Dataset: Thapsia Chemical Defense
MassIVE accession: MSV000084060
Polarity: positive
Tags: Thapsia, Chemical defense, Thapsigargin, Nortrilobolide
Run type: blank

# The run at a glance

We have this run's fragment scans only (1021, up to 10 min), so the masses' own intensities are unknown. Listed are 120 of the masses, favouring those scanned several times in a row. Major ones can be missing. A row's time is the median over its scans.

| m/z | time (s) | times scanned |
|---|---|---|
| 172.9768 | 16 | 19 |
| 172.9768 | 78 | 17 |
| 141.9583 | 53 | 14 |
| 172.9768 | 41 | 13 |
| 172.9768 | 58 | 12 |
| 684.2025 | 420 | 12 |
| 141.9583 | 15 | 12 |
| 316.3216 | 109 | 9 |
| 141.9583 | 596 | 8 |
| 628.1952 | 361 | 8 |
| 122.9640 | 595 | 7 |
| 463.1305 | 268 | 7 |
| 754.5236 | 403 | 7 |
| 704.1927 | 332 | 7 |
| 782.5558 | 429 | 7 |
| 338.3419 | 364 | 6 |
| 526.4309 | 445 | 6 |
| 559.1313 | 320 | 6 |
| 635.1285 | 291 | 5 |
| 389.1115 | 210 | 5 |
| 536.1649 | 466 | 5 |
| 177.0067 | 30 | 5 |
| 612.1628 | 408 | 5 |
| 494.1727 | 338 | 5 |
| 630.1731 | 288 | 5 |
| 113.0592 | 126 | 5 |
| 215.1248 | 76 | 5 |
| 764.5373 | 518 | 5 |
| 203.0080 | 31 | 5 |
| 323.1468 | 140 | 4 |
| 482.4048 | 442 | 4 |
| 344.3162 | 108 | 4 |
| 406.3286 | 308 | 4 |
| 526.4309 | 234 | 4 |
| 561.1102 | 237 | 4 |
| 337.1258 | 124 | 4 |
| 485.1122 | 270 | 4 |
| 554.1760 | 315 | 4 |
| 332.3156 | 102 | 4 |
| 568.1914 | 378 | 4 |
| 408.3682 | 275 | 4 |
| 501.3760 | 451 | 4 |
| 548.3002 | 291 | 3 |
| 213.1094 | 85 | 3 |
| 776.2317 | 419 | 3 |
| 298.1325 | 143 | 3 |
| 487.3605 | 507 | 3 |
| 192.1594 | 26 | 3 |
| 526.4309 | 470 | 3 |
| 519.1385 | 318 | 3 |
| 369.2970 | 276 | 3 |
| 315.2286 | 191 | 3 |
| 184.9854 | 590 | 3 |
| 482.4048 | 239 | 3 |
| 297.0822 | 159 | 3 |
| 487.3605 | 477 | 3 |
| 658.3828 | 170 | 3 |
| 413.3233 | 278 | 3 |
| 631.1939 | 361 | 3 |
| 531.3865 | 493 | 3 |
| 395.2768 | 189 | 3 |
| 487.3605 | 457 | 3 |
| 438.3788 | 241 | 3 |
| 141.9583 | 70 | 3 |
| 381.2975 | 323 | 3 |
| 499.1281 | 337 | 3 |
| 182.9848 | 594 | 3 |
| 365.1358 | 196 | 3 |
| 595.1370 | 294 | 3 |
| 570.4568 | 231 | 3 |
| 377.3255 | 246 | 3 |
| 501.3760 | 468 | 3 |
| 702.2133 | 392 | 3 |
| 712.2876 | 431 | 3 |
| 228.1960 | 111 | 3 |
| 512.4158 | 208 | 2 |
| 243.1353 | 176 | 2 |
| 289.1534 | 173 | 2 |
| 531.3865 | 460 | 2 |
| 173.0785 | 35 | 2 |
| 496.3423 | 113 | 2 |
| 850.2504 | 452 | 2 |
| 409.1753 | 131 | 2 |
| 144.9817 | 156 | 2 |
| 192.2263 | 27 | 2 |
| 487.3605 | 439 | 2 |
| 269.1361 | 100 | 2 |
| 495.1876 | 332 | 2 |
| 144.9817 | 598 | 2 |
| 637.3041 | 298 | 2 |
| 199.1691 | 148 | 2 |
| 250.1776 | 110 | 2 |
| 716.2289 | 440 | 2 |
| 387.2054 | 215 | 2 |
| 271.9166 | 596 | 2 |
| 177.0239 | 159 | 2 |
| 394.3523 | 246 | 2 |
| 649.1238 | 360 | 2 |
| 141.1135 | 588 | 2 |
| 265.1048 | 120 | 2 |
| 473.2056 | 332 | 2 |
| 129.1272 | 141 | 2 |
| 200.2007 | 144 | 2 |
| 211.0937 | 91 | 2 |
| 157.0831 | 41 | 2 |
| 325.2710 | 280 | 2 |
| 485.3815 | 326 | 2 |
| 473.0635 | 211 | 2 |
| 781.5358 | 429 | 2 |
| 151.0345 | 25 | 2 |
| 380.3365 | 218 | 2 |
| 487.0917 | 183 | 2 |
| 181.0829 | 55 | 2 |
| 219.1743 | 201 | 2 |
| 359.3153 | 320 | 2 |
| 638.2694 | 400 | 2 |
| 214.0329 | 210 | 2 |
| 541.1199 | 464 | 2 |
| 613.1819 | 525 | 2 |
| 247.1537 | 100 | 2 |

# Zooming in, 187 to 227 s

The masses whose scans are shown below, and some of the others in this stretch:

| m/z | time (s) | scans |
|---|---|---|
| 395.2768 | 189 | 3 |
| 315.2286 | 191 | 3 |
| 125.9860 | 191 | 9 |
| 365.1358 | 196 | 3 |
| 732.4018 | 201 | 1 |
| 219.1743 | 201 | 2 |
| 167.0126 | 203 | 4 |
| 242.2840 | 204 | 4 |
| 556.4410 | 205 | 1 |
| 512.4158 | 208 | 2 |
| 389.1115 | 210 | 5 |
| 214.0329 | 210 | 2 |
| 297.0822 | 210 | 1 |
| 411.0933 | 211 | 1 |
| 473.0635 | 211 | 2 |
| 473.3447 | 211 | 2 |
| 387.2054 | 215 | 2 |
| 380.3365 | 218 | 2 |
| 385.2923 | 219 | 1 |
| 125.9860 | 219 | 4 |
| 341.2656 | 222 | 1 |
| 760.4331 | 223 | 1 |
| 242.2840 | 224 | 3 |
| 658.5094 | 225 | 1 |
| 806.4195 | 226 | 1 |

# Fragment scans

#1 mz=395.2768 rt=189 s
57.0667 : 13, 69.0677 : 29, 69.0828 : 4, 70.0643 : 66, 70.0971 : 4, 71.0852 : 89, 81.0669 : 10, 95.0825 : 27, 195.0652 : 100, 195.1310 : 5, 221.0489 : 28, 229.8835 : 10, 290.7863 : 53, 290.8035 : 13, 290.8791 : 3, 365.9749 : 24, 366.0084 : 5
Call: Small ions: 71.0852 C5H11+, 70.0643 C4H8N+. Possible markers: 70.0643 (proline immonium). No confident formula. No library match.

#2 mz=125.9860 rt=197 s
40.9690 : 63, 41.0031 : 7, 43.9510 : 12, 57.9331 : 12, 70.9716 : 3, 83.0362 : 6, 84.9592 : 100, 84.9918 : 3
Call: Reads as inorganic or metal-containing ion. This scan alone may not settle the call.

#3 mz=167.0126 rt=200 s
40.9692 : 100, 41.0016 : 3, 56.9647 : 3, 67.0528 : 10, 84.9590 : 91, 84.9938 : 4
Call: Reads as inorganic or metal-containing ion.

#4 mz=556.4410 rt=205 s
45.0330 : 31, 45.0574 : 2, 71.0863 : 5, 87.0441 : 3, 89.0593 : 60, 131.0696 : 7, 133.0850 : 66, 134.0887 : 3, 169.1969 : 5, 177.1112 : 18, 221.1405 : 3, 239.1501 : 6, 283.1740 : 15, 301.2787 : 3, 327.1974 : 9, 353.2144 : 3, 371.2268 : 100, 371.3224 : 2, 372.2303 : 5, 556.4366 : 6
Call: Tentatively Octaethylene glycol monododecyl ether, CCCCCCCCCCCCOCCOCCOCCOCCOCCOCCOCCOCCO or a related isomer (C28H58O9, [M+NH4]+). Likely class: Organooxygen compounds.

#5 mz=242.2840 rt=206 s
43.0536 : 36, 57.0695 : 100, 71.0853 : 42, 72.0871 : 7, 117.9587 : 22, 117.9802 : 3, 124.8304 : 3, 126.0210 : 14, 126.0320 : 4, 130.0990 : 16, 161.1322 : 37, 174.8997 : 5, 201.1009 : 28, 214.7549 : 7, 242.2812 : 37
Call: Ion formula C16H36N+; adduct and structure open. Likely class: Organonitrogen compounds.

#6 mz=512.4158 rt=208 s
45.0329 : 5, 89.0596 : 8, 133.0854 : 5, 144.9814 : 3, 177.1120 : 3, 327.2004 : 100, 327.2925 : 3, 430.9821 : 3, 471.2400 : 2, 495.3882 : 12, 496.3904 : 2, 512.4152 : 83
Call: Likely formula C26H54O8 ([M+NH4]+, ion C26H58NO8+). Likely class: Organooxygen compounds.
Structure candidates for C26H54O8 [M+NH4]+, most likely first:
  Dodecylheptaglycol, CCCCCCCCCCCCOCCOCCOCCOCCOCCOCCOCCO, p=0.18
  CCCCCCCCCCC(C)OCCOCCOCCOCCOCCOCCOCCO (in silico), p=0.07
  CCCCCCCC(CCCC)OCCOCCOCCOCCOCCOCCOCCO, p=0.06
  something else, p=0.69

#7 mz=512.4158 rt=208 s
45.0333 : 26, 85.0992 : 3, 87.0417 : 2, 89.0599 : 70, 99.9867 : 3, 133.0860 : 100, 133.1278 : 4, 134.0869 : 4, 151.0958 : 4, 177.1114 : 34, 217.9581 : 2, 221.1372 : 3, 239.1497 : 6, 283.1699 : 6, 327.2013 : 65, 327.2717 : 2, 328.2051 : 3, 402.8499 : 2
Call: Likely formula C26H54O8 ([M+NH4]+, ion C26H58NO8+).

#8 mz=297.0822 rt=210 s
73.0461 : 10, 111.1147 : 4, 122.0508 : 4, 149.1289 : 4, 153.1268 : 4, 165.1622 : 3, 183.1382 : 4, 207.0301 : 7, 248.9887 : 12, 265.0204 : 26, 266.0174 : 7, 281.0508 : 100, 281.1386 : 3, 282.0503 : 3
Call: Reads as siloxane background ion.

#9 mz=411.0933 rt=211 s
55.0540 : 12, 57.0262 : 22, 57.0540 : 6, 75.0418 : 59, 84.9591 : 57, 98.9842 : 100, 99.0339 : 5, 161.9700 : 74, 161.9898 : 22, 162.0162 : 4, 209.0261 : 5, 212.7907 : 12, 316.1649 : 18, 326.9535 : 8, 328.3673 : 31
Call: Reads as siloxane background ion. This scan alone may not settle the call.

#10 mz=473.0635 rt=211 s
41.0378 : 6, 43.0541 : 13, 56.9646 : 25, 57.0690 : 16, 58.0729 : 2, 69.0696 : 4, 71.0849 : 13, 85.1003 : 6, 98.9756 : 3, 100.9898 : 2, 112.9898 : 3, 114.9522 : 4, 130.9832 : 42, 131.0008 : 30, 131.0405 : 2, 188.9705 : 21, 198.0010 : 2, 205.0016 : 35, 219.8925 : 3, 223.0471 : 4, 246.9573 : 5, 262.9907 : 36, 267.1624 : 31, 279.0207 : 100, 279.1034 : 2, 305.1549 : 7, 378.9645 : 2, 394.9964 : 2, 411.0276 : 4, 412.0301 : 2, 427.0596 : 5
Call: Small ions: 85.1003 C6H13+, 71.0849 C5H11+, 57.0690 C4H9+, 43.0541 C3H7+, 41.0378 C3H5+. No confident formula. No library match.

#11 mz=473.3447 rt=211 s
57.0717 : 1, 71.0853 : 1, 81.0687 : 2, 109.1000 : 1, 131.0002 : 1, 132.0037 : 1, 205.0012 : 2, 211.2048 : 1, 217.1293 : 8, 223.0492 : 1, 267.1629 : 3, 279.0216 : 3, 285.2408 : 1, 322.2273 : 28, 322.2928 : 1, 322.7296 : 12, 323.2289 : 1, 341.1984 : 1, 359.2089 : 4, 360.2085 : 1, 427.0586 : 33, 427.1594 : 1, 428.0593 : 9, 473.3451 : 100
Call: Best ion formula, uncertain: C24H50NaO7+. This ion alone may not settle the call.

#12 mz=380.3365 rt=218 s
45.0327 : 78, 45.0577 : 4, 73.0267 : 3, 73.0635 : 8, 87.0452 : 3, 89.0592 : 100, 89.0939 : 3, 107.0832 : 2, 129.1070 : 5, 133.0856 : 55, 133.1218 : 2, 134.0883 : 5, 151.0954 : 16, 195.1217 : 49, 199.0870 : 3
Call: Likely 3,6,9,12-Tetraoxatetracosan-1-ol, CCCCCCCCCCCCOCCOCCOCCOCCO or a close isomer (C20H42O5, [M+NH4]+). Likely class: Organooxygen compounds. This scan alone may not settle the call.

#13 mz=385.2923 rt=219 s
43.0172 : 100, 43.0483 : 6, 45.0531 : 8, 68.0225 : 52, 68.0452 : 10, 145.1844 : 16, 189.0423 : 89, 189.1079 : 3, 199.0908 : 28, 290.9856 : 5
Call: Elutes with scan 12, and together they fit one molecule, C20H42O5, as [M+NH4]+ there and [M+Na]+ here. Likely 3,6,9,12-Tetraoxatetracosan-1-ol, CCCCCCCCCCCCOCCOCCOCCOCCO or a close isomer (C20H42O5, [M+Na]+). Likely class: Organooxygen compounds. This ion alone may not settle the call.

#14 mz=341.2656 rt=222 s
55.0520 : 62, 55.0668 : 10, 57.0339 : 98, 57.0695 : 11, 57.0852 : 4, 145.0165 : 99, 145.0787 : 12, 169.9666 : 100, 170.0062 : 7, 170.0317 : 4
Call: Small ions: 57.0695 C4H9+, 57.0339 C3H5O+. No confident formula. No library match.

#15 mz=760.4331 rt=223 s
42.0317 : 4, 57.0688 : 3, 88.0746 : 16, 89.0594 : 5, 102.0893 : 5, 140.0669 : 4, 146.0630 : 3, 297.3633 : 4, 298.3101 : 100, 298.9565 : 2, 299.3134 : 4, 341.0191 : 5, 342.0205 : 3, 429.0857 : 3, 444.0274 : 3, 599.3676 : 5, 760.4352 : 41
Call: Small ions: 89.0594 C4H9O2+, 88.0746 C4H10NO+. No confident formula. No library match.

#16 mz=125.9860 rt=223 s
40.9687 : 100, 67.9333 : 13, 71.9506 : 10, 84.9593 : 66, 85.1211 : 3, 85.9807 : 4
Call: Reads as inorganic or metal-containing ion.

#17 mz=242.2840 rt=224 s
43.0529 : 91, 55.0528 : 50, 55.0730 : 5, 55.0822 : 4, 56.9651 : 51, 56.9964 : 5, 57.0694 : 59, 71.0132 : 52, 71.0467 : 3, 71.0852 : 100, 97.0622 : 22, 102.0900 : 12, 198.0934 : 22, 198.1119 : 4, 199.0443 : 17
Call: Assigned product ions: 71.0852 C5H11+, 57.0694 C4H9+, 43.0529 C3H7+. Ion formula C16H36N+; adduct and structure open. Likely class: Organonitrogen compounds.

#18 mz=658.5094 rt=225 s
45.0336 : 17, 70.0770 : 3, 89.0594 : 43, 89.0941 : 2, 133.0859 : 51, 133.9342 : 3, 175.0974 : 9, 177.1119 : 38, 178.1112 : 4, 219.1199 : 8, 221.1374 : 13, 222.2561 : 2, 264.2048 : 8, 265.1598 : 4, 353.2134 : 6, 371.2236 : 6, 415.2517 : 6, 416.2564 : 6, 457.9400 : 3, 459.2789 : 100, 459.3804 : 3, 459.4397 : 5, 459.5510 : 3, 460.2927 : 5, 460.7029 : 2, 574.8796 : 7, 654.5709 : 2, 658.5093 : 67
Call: Likely formula C33H68O11 ([M+NH4]+, ion C33H72NO11+). Likely class: Organooxygen compounds.
Structure candidates for C33H68O11 [M+NH4]+, most likely first:
  CCCCCCCCCCCC(C)OCCOCCOCCOCCOCCOCCOCCOCCOCCOCCO, p=0.18
  C13-Alcohol-10-ethoxylate, CCCCCCCCCCCCCOCCOCCOCCOCCOCCOCCOCCOCCOCCOCCO, p=0.11
  something else, p=0.71

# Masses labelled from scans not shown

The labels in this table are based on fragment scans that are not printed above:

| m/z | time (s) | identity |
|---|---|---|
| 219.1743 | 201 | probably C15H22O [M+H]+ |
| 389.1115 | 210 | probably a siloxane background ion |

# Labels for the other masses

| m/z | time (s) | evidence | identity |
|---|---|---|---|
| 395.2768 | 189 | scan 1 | unassigned |
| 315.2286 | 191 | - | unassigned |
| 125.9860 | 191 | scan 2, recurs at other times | probably an inorganic or metal-containing ion (perhaps background, or a peak's tail) |
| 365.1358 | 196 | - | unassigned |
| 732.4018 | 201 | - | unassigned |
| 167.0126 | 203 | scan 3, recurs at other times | probably an inorganic or metal-containing ion (perhaps background, or a peak's tail) |
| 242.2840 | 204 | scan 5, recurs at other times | C16H36N+ (perhaps background, or a peak's tail) |
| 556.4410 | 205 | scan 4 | tentatively Octaethylene glycol monododecyl ether or an isomer, C28H58O9 [M+NH4]+, usually a lab contaminant |
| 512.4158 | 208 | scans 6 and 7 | probably C26H54O8 [M+NH4]+ |
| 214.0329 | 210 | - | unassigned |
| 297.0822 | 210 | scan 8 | probably a siloxane background ion |
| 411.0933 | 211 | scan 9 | probably a siloxane background ion |
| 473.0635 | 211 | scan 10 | unassigned |
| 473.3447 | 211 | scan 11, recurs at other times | tentatively C24H50NaO7+ (perhaps background, or a peak's tail) |
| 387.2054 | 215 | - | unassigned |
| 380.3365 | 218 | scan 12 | likely 3,6,9,12-Tetraoxatetracosan-1-ol or an isomer, C20H42O5 [M+NH4]+, usually a lab contaminant |
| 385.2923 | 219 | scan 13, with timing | probably [M+Na]+ of the molecule that gives 380.3365 (likely 3,6,9,12-Tetraoxatetracosan-1-ol or an isomer), usually a lab contaminant |
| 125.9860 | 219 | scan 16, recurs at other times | probably an inorganic or metal-containing ion (perhaps background, or a peak's tail) |
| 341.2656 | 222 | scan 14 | unassigned |
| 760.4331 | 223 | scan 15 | unassigned |
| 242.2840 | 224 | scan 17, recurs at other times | C16H36N+ (perhaps background, or a peak's tail) |
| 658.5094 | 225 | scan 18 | probably C33H68O11 [M+NH4]+ |
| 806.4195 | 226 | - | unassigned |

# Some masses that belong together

- At 218 s, 2 masses probably come from one molecule, likely 3,6,9,12-Tetraoxatetracosan-1-ol or an isomer (C20H42O5), usually a lab contaminant: 380.3365 [M+NH4]+ and 385.2923 [M+Na]+.